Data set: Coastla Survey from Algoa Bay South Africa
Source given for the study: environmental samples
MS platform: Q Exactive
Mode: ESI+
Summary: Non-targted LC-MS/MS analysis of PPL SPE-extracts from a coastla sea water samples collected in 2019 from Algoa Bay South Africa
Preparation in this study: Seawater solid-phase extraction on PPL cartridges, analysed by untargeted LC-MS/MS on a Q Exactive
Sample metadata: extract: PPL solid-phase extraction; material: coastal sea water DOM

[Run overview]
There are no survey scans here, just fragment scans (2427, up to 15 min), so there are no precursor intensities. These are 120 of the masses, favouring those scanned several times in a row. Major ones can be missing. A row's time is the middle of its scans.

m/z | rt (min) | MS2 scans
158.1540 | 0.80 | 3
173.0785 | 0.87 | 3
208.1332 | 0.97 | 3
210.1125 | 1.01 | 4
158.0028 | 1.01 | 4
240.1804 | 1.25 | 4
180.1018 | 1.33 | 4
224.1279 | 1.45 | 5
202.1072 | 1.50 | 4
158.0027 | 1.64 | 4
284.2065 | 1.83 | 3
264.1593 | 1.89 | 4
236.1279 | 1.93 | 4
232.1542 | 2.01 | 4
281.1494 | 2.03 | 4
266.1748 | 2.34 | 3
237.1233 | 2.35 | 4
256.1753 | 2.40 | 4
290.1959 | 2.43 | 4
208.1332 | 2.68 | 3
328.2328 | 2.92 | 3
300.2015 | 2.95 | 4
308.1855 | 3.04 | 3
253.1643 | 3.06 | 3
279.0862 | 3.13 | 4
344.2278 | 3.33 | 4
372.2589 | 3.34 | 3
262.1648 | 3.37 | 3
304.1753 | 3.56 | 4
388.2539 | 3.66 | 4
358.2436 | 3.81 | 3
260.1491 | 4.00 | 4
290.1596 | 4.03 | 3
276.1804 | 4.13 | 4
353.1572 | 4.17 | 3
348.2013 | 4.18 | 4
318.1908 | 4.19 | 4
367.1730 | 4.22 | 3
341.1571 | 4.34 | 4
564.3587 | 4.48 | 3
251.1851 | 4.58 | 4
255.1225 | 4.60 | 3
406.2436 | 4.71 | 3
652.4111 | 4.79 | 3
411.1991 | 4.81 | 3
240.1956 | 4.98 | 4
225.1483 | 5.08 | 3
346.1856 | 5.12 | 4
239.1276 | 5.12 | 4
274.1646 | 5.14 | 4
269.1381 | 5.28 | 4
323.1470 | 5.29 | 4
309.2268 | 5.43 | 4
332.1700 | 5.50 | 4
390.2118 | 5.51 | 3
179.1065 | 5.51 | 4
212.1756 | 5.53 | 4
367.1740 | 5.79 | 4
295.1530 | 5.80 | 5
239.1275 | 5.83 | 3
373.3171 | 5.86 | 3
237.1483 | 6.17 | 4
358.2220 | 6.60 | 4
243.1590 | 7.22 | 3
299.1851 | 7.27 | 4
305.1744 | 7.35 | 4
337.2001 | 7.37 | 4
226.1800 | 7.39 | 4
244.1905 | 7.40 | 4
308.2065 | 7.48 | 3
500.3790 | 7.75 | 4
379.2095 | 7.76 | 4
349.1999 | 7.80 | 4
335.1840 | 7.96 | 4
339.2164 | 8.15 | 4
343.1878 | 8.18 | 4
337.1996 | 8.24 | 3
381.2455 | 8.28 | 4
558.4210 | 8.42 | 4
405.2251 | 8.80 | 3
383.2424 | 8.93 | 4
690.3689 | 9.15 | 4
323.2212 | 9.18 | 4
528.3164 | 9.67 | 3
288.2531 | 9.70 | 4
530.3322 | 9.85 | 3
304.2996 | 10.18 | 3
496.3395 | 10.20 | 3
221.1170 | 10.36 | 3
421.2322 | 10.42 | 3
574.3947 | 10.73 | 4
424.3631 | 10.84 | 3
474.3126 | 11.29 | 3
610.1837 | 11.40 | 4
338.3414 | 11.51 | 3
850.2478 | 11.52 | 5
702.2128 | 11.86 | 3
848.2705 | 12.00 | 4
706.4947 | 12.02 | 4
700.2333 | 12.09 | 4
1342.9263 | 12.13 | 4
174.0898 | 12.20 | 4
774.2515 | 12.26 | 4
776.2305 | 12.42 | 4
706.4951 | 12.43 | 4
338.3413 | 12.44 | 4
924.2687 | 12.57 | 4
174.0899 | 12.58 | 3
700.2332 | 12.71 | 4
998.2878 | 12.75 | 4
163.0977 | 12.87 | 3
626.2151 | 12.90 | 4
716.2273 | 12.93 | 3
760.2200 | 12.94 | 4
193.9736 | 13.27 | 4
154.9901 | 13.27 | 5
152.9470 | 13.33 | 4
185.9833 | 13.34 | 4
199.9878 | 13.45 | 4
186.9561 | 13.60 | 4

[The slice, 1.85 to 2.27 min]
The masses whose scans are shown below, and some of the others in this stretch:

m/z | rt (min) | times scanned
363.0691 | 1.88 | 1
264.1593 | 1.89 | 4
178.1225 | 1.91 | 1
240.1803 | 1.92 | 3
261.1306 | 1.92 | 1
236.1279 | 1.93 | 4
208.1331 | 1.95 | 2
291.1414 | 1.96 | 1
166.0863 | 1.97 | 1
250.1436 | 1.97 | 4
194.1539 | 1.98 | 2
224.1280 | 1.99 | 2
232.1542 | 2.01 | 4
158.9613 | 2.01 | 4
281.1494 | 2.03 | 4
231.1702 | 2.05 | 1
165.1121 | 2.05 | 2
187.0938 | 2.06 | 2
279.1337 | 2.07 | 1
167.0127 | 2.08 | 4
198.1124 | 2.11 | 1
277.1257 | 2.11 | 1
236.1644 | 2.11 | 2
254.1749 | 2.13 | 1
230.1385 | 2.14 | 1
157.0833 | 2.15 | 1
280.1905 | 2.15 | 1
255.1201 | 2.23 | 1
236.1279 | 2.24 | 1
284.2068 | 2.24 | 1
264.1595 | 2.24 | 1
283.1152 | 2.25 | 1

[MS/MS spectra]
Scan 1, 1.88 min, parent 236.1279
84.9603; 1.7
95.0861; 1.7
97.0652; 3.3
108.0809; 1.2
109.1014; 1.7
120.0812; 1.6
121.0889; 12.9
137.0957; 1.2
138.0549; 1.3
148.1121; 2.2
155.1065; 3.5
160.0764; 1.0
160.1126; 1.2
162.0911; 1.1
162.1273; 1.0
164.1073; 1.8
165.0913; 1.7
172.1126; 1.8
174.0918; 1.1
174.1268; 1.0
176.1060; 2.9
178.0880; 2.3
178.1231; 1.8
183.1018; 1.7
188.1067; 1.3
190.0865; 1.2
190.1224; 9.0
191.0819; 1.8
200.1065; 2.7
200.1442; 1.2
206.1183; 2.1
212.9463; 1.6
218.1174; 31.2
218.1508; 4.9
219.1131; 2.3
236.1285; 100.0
C13H18NO3+; most likely C13H17NO3 as [M+H]+. No structure assigned. Estimated probability 0.84.
Peaks: m/z 236.1285 C13H18NO3+ (precursor); m/z 218.1174 C13H16NO2+ loss of H2O; m/z 206.1183 C12H16NO2+ loss of CH2O; m/z 200.1065 C13H14NO+ loss of 2 H2O; m/z 190.1224 C12H16NO+ loss of CH2O2; m/z 188.1067 C12H14NO+ loss of CH4O2; m/z 183.1018 C10H15O3+ loss of C3H3N; m/z 178.1231 C11H16NO+ loss of C2H2O2; m/z 172.1126 C12H14N+ loss of CH2O2 + H2O; m/z 165.0913 C10H13O2+ loss of C3H5NO; m/z 164.1073 C10H14NO+ loss of C3H4O2; m/z 155.1065 C9H15O2+ loss of C4H3NO; m/z 148.1121 C10H14N+ loss of C3H4O3; m/z 138.0549 C7H8NO2+ loss of C6H10O; m/z 120.0812 C8H10N+; m/z 109.1014 C8H13+; m/z 97.0652 C6H9O+; m/z 95.0861 C7H11+
Candidates for C13H17NO3 [M+H]+, with the chance of each: Virosine B, O=C1C=C2CC3C(O)CC2(O1)C1CCCCN31: 0.26; O=C1C=C2CC3C(O)CC4(CCCCN34)C2O1: 0.04; O=C1C=C2CC(O)C3CC2(O1)C1CCCCN31: 0.03; other: 0.67

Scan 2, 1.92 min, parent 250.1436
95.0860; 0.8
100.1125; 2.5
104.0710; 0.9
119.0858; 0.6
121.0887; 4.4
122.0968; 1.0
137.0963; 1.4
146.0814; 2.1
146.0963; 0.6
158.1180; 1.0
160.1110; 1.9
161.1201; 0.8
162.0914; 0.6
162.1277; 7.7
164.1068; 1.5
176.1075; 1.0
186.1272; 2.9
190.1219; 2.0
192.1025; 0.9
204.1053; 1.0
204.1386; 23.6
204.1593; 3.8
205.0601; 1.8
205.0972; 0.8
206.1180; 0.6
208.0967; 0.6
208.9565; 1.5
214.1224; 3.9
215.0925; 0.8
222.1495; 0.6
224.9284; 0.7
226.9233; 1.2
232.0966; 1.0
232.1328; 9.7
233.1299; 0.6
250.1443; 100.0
The ion is C14H20NO3+. Estimated probability 0.99.
Peaks: m/z 250.1443 C14H20NO3+ (precursor); m/z 232.1328 C14H18NO2+ loss of H2O; m/z 214.1224 C14H16NO+ loss of 2 H2O; m/z 204.1386 C13H18NO+ loss of CH2O2; m/z 186.1272 C13H16N+ loss of CH2O2 + H2O; m/z 176.1075 C11H14NO+ loss of C3H6O2; m/z 164.1068 C10H14NO+ loss of C4H6O2; m/z 162.1277 C11H16N+ loss of C3H4O3; m/z 158.1180 C8H16NO2+ loss of C6H4O; m/z 146.0814 C6H12NO3+; m/z 137.0963 C9H13O+; m/z 122.0968 C8H12N+; m/z 100.1125 C6H14N+

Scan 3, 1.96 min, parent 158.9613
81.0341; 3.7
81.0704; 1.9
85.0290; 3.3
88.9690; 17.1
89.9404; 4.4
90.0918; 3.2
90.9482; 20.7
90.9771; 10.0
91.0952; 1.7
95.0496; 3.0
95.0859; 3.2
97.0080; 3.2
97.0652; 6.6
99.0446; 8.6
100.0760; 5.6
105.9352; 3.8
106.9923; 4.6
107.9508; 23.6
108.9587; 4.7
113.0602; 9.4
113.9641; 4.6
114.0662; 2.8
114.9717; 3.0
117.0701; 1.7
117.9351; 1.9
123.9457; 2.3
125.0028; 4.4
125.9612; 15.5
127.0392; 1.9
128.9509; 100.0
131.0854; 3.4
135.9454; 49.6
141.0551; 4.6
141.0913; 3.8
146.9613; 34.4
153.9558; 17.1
Reads as salt cluster ion. Estimated probability 0.80.

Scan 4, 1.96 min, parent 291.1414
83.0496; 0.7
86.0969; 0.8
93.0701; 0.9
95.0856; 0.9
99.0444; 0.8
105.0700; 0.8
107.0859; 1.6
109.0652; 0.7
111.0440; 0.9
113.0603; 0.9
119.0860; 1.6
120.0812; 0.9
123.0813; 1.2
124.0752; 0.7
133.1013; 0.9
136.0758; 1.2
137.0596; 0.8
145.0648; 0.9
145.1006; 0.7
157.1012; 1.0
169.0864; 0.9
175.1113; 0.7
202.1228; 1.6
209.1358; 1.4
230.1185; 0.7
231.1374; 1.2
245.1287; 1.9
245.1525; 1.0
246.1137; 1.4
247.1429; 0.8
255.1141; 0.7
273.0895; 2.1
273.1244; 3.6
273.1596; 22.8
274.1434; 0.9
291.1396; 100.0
Fragments with one fitting formula: 136.0758 C8H10NO+, 119.0860 C9H11+, 107.0859 C8H11+.

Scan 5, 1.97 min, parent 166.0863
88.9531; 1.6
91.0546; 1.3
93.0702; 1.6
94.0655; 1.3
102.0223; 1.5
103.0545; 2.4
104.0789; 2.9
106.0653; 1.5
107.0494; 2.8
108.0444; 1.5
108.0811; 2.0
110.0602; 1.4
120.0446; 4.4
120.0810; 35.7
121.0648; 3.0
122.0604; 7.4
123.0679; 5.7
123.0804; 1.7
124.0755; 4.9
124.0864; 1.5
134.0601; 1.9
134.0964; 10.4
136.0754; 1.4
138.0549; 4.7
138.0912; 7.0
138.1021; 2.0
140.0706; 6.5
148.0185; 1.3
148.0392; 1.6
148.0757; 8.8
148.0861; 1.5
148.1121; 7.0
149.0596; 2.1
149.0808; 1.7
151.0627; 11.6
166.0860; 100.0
C9H12NO2+; most likely C9H11NO2 as [M+H]+. No structure assigned. Estimated probability 0.85.
Peaks: m/z 166.0860 C9H12NO2+ (precursor); m/z 151.0627 C8H9NO2+•; m/z 149.0596 C9H9O2+ loss of NH3; m/z 148.0757 C9H10NO+ loss of H2O; m/z 140.0706 C7H10NO2+ loss of C2H2; m/z 138.0912 C8H12NO+ loss of CO; m/z 138.0549 C7H8NO2+ loss of C2H4; m/z 134.0601 C8H8NO+ loss of CH4O; m/z 124.0755 C7H10NO+ loss of C2H2O; m/z 122.0604 C7H8NO+ loss of C2H4O; m/z 121.0648 C8H9O+ loss of CH3NO; m/z 120.0810 C8H10N+ loss of CH2O2; m/z 120.0446 C7H6NO+ loss of C2H6O; m/z 108.0811 C7H10N+ loss of C2H2O2; m/z 108.0444 C6H6NO+ loss of C3H6O; m/z 107.0494 C7H7O+ loss of C2H5NO; m/z 106.0653 C7H8N+ loss of C2H4O2; m/z 103.0545 C8H7+ loss of CH5NO2; m/z 93.0702 C7H9+ loss of C2H3NO2
Candidates for C9H11NO2 [M+H]+, with the chance of each: Phenylalanine, NC(Cc1ccccc1)C(=O)O: 0.16; 2-(4-aminophenyl)propanoic acid, CC(C(=O)O)c1ccc(N)cc1: 0.14; phenyl-Alanine, CC(Nc1ccccc1)C(=O)O: 0.08; 3-(4-Aminophenyl)propionic acid, Nc1ccc(CCC(=O)O)cc1: 0.03; other: 0.59

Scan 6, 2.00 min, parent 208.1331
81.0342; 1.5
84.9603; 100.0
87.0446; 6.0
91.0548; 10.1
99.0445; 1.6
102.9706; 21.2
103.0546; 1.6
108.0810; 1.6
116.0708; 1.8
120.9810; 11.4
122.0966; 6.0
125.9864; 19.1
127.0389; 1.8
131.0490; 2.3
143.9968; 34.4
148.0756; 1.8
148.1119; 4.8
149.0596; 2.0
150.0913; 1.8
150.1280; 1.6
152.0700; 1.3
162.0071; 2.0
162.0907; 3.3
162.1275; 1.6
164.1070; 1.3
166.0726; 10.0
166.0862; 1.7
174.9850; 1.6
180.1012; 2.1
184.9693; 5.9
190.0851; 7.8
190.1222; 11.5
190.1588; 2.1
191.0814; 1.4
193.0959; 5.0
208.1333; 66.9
The ion is C12H18NO2+. This scan alone may not settle the call.

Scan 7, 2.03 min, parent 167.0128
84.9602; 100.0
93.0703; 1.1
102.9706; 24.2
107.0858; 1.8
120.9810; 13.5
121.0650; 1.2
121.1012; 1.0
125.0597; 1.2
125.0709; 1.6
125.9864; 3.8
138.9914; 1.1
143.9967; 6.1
Reads as inorganic or metal-containing ion. Estimated probability 0.80.

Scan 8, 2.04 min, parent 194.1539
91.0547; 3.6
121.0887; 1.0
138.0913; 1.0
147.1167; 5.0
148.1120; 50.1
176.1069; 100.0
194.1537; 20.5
C12H20NO+; most likely C12H19NO as [M+H]+. No structure assigned.

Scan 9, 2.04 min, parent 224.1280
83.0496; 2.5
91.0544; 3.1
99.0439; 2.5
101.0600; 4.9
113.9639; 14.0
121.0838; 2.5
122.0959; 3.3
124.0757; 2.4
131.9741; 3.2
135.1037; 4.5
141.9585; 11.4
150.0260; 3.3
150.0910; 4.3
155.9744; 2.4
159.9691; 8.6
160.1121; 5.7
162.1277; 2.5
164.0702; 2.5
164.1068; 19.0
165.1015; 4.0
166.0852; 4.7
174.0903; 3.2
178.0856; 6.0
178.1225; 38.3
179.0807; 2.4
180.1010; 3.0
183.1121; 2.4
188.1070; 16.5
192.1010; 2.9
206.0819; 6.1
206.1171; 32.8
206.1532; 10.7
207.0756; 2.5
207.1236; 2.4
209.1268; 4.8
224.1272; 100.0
Tentative composition C12H18NO3+. Another ion of the same compound would help confirm this. Estimated probability 0.81.
Peaks: m/z 224.1272 C12H18NO3+ (precursor); m/z 206.1171 C12H16NO2+ loss of H2O; m/z 188.1070 C12H14NO+ loss of 2 H2O; m/z 178.1225 C11H16NO+ loss of CH2O2; m/z 164.1068 C10H14NO+ loss of C2H4O2; m/z 164.0702 C9H10NO2+ loss of C3H8O; m/z 162.1277 C11H16N+ loss of CH2O3; m/z 160.1121 C11H14N+ loss of CH2O2 + H2O; m/z 150.0910 C9H12NO+ loss of C3H6O2; m/z 135.1037 C9H13N+•; m/z 124.0757 C7H10NO+; m/z 122.0959 C8H12N+; m/z 101.0600 C5H9O2+; m/z 99.0439 C5H7O2+; m/z 91.0544 C7H7+; m/z 83.0496 C5H7O+

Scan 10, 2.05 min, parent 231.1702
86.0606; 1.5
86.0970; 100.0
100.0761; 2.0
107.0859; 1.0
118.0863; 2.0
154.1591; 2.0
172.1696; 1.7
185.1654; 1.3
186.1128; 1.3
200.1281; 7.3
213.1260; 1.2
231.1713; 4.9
Tentatively H-Ile-Val-OH, CCC(C)C(N)C(=O)NC(C(=O)O)C(C)C or a related isomer (C11H22N2O3, [M+H]+). Estimated probability 0.51. Likely class: Carboxylic acids and derivatives.
Peaks: m/z 231.1713 C11H23N2O3+ (precursor); m/z 200.1281 C10H18NO3+ loss of CH5N; m/z 86.0970 C5H12N+

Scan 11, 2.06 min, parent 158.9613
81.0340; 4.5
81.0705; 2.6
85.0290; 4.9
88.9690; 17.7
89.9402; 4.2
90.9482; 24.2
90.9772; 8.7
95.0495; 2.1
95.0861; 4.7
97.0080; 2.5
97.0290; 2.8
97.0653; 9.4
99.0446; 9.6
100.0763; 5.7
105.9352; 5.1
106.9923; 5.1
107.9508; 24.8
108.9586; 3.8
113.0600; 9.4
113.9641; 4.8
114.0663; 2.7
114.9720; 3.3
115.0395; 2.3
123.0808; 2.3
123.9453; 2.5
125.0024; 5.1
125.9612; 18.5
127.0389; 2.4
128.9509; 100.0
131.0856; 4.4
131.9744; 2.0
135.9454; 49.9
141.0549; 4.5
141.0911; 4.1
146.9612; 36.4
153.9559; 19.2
Reads as salt cluster ion. Estimated probability 0.80.

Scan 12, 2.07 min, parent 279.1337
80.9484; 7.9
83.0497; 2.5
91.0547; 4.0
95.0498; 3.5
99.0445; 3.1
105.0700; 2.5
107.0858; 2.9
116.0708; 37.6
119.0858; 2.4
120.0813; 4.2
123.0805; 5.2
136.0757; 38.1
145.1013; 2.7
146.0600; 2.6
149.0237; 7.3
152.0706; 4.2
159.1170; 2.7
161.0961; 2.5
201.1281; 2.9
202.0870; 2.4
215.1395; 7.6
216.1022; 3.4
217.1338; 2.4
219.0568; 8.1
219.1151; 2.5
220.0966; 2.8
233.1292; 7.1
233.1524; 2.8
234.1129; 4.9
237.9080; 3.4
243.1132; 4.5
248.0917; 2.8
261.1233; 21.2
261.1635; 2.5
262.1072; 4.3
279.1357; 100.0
C14H19N2O4+; most likely C14H18N2O4 as [M+H]+. No structure assigned. Estimated probability 0.84. Likely class: Carboxylic acids and derivatives.
Peaks: m/z 279.1357 C14H19N2O4+ (precursor); m/z 262.1072 C14H16NO4+ loss of NH3; m/z 261.1233 C14H17N2O3+ loss of H2O; m/z 248.0917 C13H14NO4+ loss of CH5N; m/z 243.1132 C14H15N2O2+ loss of 2 H2O; m/z 234.1129 C13H16NO3+ loss of CH3NO; m/z 233.1292 C13H17N2O2+ loss of CH2O2; m/z 220.0966 C12H14NO3+ loss of C2H5NO; m/z 217.1338 C13H17N2O+ loss of CH2O3; m/z 216.1022 C13H14NO2+ loss of CH5NO2; m/z 202.0870 C12H12NO2+ loss of C2H7NO2; m/z 161.0961 C11H13O+; m/z 159.1170 C12H15+; m/z 152.0706 C8H10NO2+; m/z 149.0237 C8H5O3+; m/z 146.0600 C9H8NO+; m/z 145.1013 C11H13+; m/z 136.0757 C8H10NO+; m/z 120.0813 C8H10N+; m/z 119.0858 C9H11+; m/z 116.0708 C5H10NO2+; m/z 107.0858 C8H11+; m/z 105.0700 C8H9+; m/z 99.0445 C5H7O2+; m/z 95.0498 C6H7O+; m/z 91.0547 C7H7+; m/z 83.0497 C5H7O+
Candidates for C14H18N2O4 [M+H]+, with the chance of each: tyrosyl-proline, NC(Cc1ccc(O)cc1)C(=O)N1CCCC1C(=O)O: 0.20; other: 0.80

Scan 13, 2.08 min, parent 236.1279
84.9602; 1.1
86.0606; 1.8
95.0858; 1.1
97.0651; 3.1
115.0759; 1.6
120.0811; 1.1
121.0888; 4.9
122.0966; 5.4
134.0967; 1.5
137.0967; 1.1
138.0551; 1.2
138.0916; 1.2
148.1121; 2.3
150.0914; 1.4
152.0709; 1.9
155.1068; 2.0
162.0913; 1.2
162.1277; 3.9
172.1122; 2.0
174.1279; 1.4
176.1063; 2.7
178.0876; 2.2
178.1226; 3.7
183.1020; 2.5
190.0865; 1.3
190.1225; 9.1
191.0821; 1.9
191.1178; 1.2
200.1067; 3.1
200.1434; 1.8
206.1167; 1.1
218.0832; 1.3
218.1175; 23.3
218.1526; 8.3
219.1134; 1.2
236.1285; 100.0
C13H18NO3+; most likely C13H17NO3 as [M+H]+. No structure assigned. Estimated probability 0.84.
Peaks: m/z 236.1285 C13H18NO3+ (precursor); m/z 218.1175 C13H16NO2+ loss of H2O; m/z 200.1067 C13H14NO+ loss of 2 H2O; m/z 190.1225 C12H16NO+ loss of CH2O2; m/z 190.0865 C11H12NO2+ loss of C2H6O; m/z 183.1020 C10H15O3+ loss of C3H3N; m/z 178.1226 C11H16NO+ loss of C2H2O2; m/z 178.0876 C10H12NO2+ loss of C3H6O; m/z 174.1279 C12H16N+ loss of CH2O3; m/z 172.1122 C12H14N+ loss of CH2O2 + H2O; m/z 162.1277 C11H16N+ loss of C2H2O3; m/z 162.0913 C10H12NO+ loss of C3H6O2; m/z 155.1068 C9H15O2+ loss of C4H3NO; m/z 152.0709 C8H10NO2+ loss of C5H8O; m/z 150.0914 C9H12NO+ loss of C4H6O2; m/z 148.1121 C10H14N+ loss of C3H4O3; m/z 138.0916 C8H12NO+ loss of C5H6O2; m/z 138.0551 C7H8NO2+ loss of C6H10O; m/z 137.0967 C9H13O+ loss of C4H5NO2; m/z 134.0967 C9H12N+; m/z 122.0966 C8H12N+; m/z 120.0811 C8H10N+; m/z 115.0759 C6H11O2+; m/z 97.0651 C6H9O+; m/z 95.0858 C7H11+; m/z 86.0606 C4H8NO+
Candidates for C13H17NO3 [M+H]+, with the chance of each: CC1=CC2(CCCCN3C(=O)CCC32)OC1=O: 0.04; O=C1C=C2CC(O)C3CC2(O1)C1CCCCN31: 0.03; Virosine B, O=C1C=C2CC3C(O)CC2(O1)C1CCCCN31: 0.03; other: 0.90

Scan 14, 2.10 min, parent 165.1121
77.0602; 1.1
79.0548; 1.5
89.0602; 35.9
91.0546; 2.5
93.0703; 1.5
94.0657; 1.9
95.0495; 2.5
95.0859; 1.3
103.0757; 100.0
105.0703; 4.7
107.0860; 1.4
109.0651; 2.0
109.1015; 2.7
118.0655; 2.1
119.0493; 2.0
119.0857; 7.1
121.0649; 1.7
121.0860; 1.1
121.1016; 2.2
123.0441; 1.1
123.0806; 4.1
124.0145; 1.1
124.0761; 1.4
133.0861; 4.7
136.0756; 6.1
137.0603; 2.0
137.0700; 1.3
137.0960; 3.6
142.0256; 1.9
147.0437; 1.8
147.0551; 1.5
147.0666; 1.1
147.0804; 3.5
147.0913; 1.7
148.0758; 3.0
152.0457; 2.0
Tentatively Triethylene glycol monomethyl ether, COCCOCCOCCO or a related isomer (C7H16O4, [M+H]+). Estimated probability 0.51.
Peaks: m/z 133.0861 C6H13O3+ loss of CH4O; m/z 103.0757 C5H11O2+ loss of C2H6O2; m/z 89.0602 C4H9O2+ loss of C3H8O2
Candidates for C7H16O4 [M+H]+, with the chance of each: Triethylene glycol monomethyl ether, COCCOCCOCCO: 0.10; other: 0.90

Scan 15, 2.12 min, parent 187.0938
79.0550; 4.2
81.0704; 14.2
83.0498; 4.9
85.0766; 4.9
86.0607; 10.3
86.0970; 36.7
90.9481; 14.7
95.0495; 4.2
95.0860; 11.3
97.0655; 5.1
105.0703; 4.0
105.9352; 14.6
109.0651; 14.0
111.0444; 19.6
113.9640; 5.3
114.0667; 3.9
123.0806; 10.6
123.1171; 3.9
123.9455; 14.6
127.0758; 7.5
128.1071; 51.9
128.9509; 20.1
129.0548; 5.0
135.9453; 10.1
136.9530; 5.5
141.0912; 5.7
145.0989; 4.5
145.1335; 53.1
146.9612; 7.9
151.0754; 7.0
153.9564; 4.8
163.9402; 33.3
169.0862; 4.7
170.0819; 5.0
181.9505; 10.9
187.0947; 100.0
Comes out with scan 14, and together they fit one molecule, C7H16O4, as [M+H]+ there and [M+Na]+ here. Without that clue: Fragments with one fitting formula: 129.0548 C6H9O3+, 114.0667 C4H8N3O+, 111.0444 C6H7O2+.

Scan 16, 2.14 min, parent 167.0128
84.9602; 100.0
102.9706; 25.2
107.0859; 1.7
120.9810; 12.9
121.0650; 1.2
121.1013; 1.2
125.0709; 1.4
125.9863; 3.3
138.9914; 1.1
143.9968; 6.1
Reads as inorganic or metal-containing ion. Estimated probability 0.80.

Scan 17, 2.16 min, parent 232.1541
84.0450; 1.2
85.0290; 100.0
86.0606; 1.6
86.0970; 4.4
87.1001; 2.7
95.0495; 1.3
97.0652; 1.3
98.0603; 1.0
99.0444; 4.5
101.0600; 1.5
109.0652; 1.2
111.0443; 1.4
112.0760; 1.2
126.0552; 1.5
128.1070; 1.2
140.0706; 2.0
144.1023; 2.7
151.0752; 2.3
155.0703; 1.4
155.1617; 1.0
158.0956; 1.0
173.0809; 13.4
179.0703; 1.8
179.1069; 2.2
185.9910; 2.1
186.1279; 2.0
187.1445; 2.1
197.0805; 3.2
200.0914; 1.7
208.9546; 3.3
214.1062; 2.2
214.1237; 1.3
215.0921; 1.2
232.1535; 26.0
CAR 4:0, C11H21NO4, [M+H]+; acylcarnitine by its class-specific fragments.
Peaks: m/z 232.1535 C11H22NO4+ (precursor); m/z 173.0809 C8H13O4+ loss of C3H9N; m/z 99.0444 C5H7O2+; m/z 86.0970 C5H12N+; m/z 85.0290 C4H5O2+

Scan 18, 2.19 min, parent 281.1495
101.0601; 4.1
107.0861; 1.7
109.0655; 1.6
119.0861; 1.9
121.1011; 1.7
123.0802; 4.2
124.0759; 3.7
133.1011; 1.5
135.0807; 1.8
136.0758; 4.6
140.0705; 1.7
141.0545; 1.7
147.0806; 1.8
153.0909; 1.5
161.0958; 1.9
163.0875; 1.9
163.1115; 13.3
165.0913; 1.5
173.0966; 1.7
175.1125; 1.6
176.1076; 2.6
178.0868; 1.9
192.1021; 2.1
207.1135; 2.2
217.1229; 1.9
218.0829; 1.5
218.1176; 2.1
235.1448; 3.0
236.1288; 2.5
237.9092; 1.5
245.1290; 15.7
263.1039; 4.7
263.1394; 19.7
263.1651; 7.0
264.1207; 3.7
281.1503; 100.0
The ion is C14H21N2O4+. This scan alone may not settle the call. Estimated probability 0.97.
Peaks: m/z 281.1503 C14H21N2O4+ (precursor); m/z 263.1394 C14H19N2O3+ loss of H2O; m/z 245.1290 C14H17N2O2+ loss of 2 H2O; m/z 236.1288 C13H18NO3+ loss of CH3NO; m/z 235.1448 C13H19N2O2+ loss of CH2O2; m/z 218.1176 C13H16NO2+ loss of CH5NO2; m/z 207.1135 C11H15N2O2+ loss of C3H6O2; m/z 192.1021 C11H14NO2+ loss of C3H7NO2; m/z 178.0868 C10H12NO2+; m/z 176.1076 C11H14NO+; m/z 175.1125 C12H15O+; m/z 173.0966 C12H13O+; m/z 165.0913 C10H13O2+; m/z 163.1115 C11H15O+; m/z 163.0875 C9H11N2O+; m/z 161.0958 C11H13O+; m/z 153.0909 C9H13O2+; m/z 147.0806 C10H11O+; m/z 141.0545 C7H9O3+; m/z 140.0705 C7H10NO2+; m/z 136.0758 C8H10NO+; m/z 135.0807 C9H11O+; m/z 133.1011 C10H13+; m/z 124.0759 C7H10NO+; m/z 119.0861 C9H11+; m/z 109.0655 C7H9O+; m/z 107.0861 C8H11+; m/z 101.0601 C5H9O2+

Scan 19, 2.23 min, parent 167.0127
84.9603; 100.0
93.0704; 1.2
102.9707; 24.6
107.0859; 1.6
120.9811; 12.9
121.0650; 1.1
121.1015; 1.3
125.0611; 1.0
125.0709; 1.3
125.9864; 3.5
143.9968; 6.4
Reads as inorganic or metal-containing ion. Estimated probability 0.80.

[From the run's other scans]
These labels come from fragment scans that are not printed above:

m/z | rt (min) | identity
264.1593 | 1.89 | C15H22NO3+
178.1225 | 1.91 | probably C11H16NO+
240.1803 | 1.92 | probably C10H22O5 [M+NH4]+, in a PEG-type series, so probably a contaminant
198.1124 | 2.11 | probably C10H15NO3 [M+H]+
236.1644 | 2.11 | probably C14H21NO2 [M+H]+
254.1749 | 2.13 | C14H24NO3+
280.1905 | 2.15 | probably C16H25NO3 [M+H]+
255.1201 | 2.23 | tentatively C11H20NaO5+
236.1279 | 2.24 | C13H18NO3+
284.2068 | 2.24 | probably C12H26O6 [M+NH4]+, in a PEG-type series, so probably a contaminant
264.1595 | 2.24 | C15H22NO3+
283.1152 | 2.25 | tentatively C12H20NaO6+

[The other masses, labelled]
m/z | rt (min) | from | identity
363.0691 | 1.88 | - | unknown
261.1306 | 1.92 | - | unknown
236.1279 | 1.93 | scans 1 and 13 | probably C13H17NO3 [M+H]+
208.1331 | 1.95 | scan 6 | probably C12H18NO2+
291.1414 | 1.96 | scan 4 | unknown
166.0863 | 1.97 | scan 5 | probably C9H11NO2 [M+H]+
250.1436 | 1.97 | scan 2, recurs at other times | C14H20NO3+ (perhaps background, or a peak's tail)
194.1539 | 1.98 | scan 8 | probably C12H19NO [M+H]+
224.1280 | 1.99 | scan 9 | tentatively C12H18NO3+
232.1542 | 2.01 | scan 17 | CAR 4:0, C11H21NO4 [M+H]+
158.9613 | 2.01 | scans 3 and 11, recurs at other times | probably a salt cluster ion (perhaps background, or a peak's tail)
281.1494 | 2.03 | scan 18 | probably C14H21N2O4+
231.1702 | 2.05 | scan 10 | tentatively H-Ile-Val-OH or an isomer, C11H22N2O3 [M+H]+
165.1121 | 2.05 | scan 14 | tentatively Triethylene glycol monomethyl ether or an isomer, C7H16O4 [M+H]+, usually a lab contaminant
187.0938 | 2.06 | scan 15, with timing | probably [M+Na]+ of the molecule that gives 165.1121 (tentatively Triethylene glycol monomethyl ether or an isomer), usually a lab contaminant
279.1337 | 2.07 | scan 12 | probably C14H18N2O4 [M+H]+
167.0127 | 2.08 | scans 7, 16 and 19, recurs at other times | probably an inorganic or metal-containing ion (perhaps background, or a peak's tail)
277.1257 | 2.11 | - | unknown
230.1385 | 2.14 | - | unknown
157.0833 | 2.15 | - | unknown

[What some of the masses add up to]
- At 2.05 min, 2 masses probably come from one molecule, tentatively Triethylene glycol monomethyl ether or an isomer (C7H16O4), usually a lab contaminant: 165.1121 [M+H]+ and 187.0938 [M+Na]+.